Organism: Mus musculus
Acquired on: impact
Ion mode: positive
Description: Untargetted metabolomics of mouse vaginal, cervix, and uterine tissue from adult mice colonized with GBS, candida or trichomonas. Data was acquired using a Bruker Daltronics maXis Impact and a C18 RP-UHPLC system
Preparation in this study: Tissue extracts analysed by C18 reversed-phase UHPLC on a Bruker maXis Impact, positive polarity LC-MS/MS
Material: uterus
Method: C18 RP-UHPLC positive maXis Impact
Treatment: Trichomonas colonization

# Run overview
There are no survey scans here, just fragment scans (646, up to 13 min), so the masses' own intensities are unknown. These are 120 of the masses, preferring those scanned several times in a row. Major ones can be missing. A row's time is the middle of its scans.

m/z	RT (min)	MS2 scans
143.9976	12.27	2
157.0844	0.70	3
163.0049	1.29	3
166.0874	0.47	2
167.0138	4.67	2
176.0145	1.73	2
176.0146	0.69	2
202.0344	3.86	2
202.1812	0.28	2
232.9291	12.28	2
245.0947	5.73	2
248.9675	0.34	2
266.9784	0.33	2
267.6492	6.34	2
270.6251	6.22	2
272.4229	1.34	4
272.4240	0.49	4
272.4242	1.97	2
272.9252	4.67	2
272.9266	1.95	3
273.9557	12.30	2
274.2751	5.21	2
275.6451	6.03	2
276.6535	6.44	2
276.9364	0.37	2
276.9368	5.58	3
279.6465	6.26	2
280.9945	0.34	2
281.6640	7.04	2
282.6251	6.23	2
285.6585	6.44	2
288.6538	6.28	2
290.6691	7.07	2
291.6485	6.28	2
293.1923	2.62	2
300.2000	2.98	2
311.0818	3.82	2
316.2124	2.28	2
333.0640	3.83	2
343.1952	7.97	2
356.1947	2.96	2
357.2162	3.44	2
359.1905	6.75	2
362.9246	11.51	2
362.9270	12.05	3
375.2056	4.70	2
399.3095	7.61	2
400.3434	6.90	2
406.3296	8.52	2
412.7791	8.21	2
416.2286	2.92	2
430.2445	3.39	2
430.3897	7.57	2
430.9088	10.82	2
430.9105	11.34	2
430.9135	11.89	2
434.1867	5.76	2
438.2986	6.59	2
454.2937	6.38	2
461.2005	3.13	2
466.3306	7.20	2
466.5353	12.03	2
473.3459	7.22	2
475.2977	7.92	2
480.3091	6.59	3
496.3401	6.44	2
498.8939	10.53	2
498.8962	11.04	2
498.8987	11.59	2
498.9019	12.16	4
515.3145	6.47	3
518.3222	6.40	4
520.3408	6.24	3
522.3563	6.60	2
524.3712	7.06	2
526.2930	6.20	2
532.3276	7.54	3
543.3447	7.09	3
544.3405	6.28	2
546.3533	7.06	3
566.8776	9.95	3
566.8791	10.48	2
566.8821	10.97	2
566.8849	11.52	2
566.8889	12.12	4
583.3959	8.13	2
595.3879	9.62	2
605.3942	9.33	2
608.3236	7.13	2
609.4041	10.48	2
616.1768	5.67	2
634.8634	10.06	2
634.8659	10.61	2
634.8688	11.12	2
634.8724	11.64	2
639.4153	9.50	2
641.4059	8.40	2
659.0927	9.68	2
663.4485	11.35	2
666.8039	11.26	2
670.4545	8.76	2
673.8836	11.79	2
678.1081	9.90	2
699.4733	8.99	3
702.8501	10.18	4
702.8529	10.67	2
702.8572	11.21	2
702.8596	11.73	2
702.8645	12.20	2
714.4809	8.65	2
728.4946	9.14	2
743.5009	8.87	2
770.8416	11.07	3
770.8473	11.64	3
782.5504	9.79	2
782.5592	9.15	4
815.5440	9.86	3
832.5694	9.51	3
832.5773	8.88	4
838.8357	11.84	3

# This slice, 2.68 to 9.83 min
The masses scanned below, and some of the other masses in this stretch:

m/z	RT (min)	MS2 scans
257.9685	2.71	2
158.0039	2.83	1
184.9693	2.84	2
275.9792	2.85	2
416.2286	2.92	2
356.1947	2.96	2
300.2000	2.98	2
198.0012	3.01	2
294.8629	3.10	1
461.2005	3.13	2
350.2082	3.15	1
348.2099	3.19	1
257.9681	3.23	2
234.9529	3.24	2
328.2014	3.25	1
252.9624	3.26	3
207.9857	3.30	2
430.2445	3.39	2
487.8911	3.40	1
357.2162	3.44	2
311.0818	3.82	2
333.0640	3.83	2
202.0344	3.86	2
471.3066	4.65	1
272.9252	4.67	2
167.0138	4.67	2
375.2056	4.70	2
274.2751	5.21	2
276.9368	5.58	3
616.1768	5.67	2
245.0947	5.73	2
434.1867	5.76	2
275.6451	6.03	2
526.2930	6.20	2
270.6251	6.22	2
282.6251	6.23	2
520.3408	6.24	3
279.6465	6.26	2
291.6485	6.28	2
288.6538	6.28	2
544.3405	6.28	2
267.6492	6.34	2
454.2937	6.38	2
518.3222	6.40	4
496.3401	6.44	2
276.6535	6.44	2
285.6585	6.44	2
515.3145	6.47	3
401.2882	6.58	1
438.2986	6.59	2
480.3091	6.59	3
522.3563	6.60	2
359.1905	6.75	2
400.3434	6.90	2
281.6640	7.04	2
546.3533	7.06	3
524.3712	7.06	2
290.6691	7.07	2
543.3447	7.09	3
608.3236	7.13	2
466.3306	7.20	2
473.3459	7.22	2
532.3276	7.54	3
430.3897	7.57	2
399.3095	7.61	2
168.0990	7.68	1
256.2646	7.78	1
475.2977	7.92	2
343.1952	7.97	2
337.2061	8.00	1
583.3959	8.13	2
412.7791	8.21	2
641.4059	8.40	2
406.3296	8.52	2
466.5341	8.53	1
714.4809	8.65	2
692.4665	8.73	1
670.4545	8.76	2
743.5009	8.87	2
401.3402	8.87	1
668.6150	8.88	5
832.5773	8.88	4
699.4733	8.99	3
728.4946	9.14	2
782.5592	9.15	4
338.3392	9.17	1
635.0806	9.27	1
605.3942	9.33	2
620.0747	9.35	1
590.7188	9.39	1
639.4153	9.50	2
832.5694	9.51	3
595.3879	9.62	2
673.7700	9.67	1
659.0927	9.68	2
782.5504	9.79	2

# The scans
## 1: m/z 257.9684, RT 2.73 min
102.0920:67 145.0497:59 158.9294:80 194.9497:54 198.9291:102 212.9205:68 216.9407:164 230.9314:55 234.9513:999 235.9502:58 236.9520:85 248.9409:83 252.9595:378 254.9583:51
Likely inorganic or metal-containing ion. Confidence 0.80.

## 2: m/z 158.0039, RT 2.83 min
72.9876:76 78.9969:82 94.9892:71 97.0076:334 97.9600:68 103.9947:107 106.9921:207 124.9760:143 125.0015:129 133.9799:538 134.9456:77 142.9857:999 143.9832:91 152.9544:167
Likely inorganic or metal-containing ion. Confidence 0.80.

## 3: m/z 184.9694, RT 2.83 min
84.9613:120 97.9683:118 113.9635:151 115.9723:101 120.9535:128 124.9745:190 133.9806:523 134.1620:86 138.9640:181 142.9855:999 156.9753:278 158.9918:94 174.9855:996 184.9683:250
Likely inorganic or metal-containing ion. Confidence 0.80.

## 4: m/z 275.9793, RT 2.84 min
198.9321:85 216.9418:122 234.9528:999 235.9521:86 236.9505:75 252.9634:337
Likely inorganic or metal-containing ion. Confidence 0.80.

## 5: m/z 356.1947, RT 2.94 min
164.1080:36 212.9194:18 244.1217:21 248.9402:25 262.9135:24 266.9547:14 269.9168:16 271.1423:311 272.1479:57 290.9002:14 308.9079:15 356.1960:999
Likely formula C18H27N3O3 ([M+Na]+, ion C18H27N3NaO3+). Another ion of the same compound would help confirm this. Confidence 0.85.
Fragment ions: 356.1960 precursor; 271.1423 C14H20N2NaO2+ loss of C4H7NO; 164.1080 C10H14NO+

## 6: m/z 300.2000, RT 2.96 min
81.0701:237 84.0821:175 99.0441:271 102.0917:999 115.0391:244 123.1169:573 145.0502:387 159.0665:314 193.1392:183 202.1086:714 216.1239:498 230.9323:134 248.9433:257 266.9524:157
Likely magnesium adduct ion: MgC12H31NO4Na+. Confidence 0.56.

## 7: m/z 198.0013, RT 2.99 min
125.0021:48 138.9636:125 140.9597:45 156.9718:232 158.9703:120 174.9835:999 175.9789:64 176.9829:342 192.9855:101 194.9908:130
Likely inorganic or metal-containing ion. Confidence 0.80.

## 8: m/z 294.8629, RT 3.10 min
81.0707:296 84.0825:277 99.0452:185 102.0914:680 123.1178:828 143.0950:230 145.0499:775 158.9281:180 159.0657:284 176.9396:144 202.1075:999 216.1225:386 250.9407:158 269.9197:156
No annotation.

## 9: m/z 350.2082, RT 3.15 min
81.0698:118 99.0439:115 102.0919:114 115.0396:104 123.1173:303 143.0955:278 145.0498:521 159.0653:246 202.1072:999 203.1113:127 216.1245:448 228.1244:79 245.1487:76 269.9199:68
Likely formula C18H27N3O4 ([M+H]+, ion C18H28N3O4+). This scan alone may not settle the call. Confidence 0.71.
Structure candidates for C18H27N3O4 [M+H]+, most likely first: Leu-Ala-Phe, CC(C)CC(N)C(=O)NC(C)C(=O)NC(Cc1ccccc1)C(=O)O: 0.06; Phe-Ala-Ile, CCC(C)C(NC(=O)C(C)NC(=O)C(N)Cc1ccccc1)C(=O)O: 0.06; Phe-Ile-Ala, CCC(C)C(NC(=O)C(N)Cc1ccccc1)C(=O)NC(C)C(=O)O: 0.04; Ala-Phe-Leu, CC(C)CC(NC(=O)C(Cc1ccccc1)NC(=O)C(C)N)C(=O)O: 0.04; Phe-Leu-Ala, CC(C)CC(NC(=O)C(N)Cc1ccccc1)C(=O)NC(C)C(=O)O: 0.04; something else: 0.76
Fragment ions: 245.1487 C11H21N2O4+; 228.1244 C11H18NO4+; 216.1245 C10H18NO4+; 202.1072 C9H16NO4+; 159.0653 C7H11O4+; 145.0498 C6H9O4+; 123.1173 C9H15+; 115.0396 C5H7O3+; 102.0919 C5H12NO+; 99.0439 C5H7O2+; 81.0698 C6H9+

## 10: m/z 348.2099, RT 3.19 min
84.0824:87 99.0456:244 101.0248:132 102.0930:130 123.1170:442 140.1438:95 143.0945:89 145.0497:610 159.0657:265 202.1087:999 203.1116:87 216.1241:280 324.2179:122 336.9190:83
Not annotated.

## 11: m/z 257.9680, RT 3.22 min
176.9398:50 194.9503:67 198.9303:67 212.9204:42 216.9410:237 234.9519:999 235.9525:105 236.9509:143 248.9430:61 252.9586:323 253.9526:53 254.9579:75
Likely inorganic or metal-containing ion. Confidence 0.80.

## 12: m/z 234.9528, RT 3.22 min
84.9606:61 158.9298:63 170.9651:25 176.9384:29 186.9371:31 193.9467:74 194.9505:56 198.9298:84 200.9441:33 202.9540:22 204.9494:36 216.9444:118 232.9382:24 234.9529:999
Likely inorganic or metal-containing ion. Confidence 0.80.

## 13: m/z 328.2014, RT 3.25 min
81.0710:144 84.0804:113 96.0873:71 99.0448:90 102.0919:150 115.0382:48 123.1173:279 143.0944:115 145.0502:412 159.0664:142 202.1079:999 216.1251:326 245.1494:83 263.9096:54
No annotation.

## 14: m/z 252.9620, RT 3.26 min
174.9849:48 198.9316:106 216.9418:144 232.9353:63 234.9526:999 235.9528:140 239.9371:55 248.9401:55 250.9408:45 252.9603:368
Likely inorganic or metal-containing ion. Confidence 0.80.

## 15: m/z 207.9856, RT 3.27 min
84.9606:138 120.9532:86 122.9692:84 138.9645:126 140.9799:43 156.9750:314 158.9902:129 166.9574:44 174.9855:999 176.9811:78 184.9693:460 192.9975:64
Likely inorganic or metal-containing ion. Confidence 0.80.

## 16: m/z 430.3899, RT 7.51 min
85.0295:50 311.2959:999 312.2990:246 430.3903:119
[M]+ of C25H52NO4; a weak lead is bis(2-hydroxyethyl)-methyl-(2-octadecanoyloxyethyl)azanium, CCCCCCCCCCCCCCCCCC(=O)OCC[N+](C)(CCO)CCO or something close to it. Confidence 0.62.
Fragment ions: 430.3903 precursor; 311.2959 C20H39O2+; 85.0295 C4H5O2+

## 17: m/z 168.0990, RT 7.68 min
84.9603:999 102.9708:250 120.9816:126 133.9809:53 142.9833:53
Likely inorganic or metal-containing ion. Confidence 0.80.

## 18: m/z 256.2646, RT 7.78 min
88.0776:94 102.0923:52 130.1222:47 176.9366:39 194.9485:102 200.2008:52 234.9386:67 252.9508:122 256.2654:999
Ion formula probably C16H34NO+. This scan alone may not settle the call.

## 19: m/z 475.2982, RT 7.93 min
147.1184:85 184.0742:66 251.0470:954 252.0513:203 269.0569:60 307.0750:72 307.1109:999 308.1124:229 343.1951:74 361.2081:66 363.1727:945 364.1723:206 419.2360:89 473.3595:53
Likely formula C28H43O4P ([M+H]+, ion C28H44O4P+). Confidence 0.89.
Fragment ions: 419.2360 C24H36O4P+ loss of C4H8; 363.1727 C20H28O4P+; 307.1109 C16H20O4P+; 251.0470 C12H12O4P+; 147.1184 C11H15+

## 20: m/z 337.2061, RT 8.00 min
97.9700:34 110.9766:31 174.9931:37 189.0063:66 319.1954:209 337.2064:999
Likely formula C19H29ClN2O ([M+H]+, ion C19H30ClN2O+). This scan alone may not settle the call. Confidence 0.72.
Structure candidates for C19H29ClN2O [M+H]+, most likely first: CN1CCN(CC(c2cccc(Cl)c2)C2(O)CCCCC2)CC1: 0.37; something else: 0.63
Fragment ions: 337.2064 precursor; 319.1954 C19H28ClN2+ loss of H2O

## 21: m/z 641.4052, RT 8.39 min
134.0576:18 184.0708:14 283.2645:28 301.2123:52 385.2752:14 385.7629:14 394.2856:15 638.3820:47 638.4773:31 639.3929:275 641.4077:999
Ion formula probably C36H58NaO8+. This scan alone may not settle the call.

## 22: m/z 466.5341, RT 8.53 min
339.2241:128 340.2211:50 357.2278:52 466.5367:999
Ion formula probably C32H68N+.

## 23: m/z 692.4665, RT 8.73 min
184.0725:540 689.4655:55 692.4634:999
Ion formula probably C39H67NO7P+. This scan alone may not settle the call. Confidence 0.84.

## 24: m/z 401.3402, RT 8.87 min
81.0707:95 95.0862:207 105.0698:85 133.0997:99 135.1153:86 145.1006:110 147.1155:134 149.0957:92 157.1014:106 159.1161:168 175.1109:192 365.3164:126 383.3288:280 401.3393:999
Composition C27H45O2+; not identified further. This scan alone may not settle the call.

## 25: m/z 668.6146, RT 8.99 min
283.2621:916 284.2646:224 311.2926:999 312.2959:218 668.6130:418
Ion formula probably C41H82NO5+. This scan alone may not settle the call.

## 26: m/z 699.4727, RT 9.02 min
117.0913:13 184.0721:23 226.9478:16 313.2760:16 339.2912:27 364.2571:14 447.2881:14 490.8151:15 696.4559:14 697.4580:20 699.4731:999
Ion formula probably C37H68N2O8P+.
Fragment ions: 699.4731 precursor; 117.0913 C6H13O2+

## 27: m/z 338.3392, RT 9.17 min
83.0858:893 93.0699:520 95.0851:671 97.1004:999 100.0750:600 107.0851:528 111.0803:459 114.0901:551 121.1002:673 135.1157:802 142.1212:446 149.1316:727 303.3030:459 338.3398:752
Precursor loses H2O + NH3 to 303.3030.

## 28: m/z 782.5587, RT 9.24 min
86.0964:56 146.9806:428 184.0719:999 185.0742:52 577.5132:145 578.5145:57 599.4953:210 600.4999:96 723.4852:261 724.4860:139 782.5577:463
Precursor loses C3H9N to 723.4852.

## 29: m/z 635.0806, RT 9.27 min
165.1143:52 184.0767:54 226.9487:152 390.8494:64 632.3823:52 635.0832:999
Likely inorganic or metal-containing ion. This scan alone may not settle the call. Confidence 0.78.

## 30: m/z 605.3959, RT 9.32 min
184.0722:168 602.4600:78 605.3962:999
Tentatively the lipid PC 22:3 (C30H54NO8P, [M+NH4]+). This scan alone may not settle the call. Confidence 0.66.

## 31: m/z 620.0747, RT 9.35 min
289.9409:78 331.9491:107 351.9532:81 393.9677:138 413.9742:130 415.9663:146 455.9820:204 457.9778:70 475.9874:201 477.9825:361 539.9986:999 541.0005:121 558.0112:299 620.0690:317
Likely inorganic or metal-containing ion. Confidence 0.80.

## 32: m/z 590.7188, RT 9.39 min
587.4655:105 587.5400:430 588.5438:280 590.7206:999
Likely inorganic or metal-containing ion. Confidence 0.80.

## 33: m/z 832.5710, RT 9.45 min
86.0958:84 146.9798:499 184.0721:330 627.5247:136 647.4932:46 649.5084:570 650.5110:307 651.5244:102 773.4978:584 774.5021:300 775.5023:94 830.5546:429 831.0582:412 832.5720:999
Precursor loses C3H9N to 773.4978.

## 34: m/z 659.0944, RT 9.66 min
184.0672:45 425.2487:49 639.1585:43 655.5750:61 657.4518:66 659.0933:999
Likely inorganic or metal-containing ion. This scan alone may not settle the call. Confidence 0.58.

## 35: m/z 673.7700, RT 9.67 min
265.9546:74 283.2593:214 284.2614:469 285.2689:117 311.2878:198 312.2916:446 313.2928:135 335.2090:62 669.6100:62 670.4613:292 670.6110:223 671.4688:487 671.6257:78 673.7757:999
Likely inorganic or metal-containing ion. This scan alone may not settle the call. Confidence 0.77.

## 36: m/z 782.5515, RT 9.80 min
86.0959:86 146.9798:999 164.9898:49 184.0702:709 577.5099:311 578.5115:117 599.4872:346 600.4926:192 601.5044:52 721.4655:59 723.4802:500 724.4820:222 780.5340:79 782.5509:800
Precursor loses C3H9N to 723.4802.

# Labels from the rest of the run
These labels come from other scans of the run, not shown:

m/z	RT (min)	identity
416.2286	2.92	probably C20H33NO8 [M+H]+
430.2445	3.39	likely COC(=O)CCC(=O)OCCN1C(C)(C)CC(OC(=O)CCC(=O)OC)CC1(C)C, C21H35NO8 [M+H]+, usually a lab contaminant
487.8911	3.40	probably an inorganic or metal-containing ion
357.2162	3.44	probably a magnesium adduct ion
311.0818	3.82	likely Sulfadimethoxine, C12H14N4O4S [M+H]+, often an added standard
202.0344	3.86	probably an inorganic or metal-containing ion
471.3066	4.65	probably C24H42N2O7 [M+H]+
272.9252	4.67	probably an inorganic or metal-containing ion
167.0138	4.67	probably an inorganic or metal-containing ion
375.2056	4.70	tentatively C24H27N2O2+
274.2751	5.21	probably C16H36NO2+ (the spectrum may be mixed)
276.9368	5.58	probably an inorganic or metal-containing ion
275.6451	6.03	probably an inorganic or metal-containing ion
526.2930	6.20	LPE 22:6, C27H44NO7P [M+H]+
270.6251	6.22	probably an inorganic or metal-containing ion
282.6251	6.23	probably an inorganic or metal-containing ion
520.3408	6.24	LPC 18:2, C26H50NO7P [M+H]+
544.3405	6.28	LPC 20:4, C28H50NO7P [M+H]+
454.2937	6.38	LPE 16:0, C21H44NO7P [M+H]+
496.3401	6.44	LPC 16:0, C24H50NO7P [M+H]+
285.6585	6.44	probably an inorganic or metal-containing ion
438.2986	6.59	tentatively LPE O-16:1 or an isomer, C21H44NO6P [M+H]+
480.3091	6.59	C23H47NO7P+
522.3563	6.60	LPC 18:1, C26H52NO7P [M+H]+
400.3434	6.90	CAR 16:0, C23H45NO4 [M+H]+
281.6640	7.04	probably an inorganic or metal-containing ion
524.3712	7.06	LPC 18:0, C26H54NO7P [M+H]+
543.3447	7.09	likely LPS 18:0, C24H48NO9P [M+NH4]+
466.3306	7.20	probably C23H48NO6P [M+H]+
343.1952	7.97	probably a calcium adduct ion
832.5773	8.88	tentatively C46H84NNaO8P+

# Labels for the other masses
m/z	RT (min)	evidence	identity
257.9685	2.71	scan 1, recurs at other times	probably an inorganic or metal-containing ion (perhaps background, or a peak's tail)
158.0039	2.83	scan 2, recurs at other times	probably an inorganic or metal-containing ion (perhaps background, or a peak's tail)
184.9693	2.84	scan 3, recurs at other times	probably an inorganic or metal-containing ion (perhaps background, or a peak's tail)
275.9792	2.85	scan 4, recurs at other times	probably an inorganic or metal-containing ion (perhaps background, or a peak's tail)
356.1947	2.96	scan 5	probably C18H27N3O3 [M+Na]+
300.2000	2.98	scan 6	probably a magnesium adduct ion
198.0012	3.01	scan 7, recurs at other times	probably an inorganic or metal-containing ion (perhaps background, or a peak's tail)
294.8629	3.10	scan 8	not assigned
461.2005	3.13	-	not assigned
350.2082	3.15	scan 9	probably C18H27N3O4 [M+H]+
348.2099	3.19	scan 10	not assigned
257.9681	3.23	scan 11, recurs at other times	probably an inorganic or metal-containing ion (perhaps background, or a peak's tail)
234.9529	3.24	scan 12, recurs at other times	probably an inorganic or metal-containing ion (perhaps background, or a peak's tail)
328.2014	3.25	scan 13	not assigned
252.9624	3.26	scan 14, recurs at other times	probably an inorganic or metal-containing ion (perhaps background, or a peak's tail)
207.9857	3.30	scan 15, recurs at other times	probably an inorganic or metal-containing ion (perhaps background, or a peak's tail)
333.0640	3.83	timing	probably [M+Na]+ of the molecule that gives 311.0818 (likely Sulfadimethoxine), often an added standard
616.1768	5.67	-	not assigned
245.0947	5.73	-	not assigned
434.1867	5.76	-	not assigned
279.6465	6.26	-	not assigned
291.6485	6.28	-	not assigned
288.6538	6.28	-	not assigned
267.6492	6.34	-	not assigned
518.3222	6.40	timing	probably [M+Na]+ of the molecule that gives 496.3401 (LPC 16:0)
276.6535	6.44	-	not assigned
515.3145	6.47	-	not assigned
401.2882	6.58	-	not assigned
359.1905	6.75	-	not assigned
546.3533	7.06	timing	probably [M+Na]+ of the molecule that gives 524.3712 (LPC 18:0)
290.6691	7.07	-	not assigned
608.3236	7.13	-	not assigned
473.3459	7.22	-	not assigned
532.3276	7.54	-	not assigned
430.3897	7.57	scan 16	tentatively bis(2-hydroxyethyl)-methyl-(2-octadecanoyloxyethyl)azanium or an isomer, C25H52NO4 [M]+, usually a lab contaminant
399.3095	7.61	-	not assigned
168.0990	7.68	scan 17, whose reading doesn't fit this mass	not assigned
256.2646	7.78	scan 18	tentatively C16H34NO+
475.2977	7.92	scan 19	probably C28H43O4P [M+H]+
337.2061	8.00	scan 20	probably C19H29ClN2O [M+H]+
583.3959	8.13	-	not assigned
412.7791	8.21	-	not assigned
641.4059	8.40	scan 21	tentatively C36H58NaO8+
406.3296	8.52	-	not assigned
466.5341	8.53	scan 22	tentatively C32H68N+
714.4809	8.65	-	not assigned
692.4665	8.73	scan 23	tentatively C39H67NO7P+
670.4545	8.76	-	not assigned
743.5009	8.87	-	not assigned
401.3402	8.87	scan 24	probably C27H45O2+
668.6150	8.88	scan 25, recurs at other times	tentatively C41H82NO5+ (perhaps background, or a peak's tail)
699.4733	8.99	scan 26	tentatively C37H68N2O8P+
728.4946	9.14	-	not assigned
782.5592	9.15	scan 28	not assigned
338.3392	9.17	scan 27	not assigned
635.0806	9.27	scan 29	probably an inorganic or metal-containing ion
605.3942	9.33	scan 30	tentatively PC 22:3, C30H54NO8P [M+NH4]+
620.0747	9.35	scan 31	probably an inorganic or metal-containing ion
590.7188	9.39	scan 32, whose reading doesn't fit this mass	not assigned
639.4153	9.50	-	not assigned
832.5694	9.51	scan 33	not assigned
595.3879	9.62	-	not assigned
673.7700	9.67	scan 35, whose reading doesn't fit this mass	not assigned
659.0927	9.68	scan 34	probably an inorganic or metal-containing ion
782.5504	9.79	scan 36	not assigned

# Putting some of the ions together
- At 3.82 min, 2 masses probably come from one molecule, likely Sulfadimethoxine (C12H14N4O4S), often an added standard: 311.0818 [M+H]+ and 333.0640 [M+Na]+.
- At 6.44 min, 2 masses probably come from one molecule, LPC 16:0 (C24H50NO7P): 496.3401 [M+H]+ and 518.3222 [M+Na]+.
- At 7.06 min, 2 masses probably come from one molecule, LPC 18:0 (C26H54NO7P): 524.3712 [M+H]+ and 546.3533 [M+Na]+.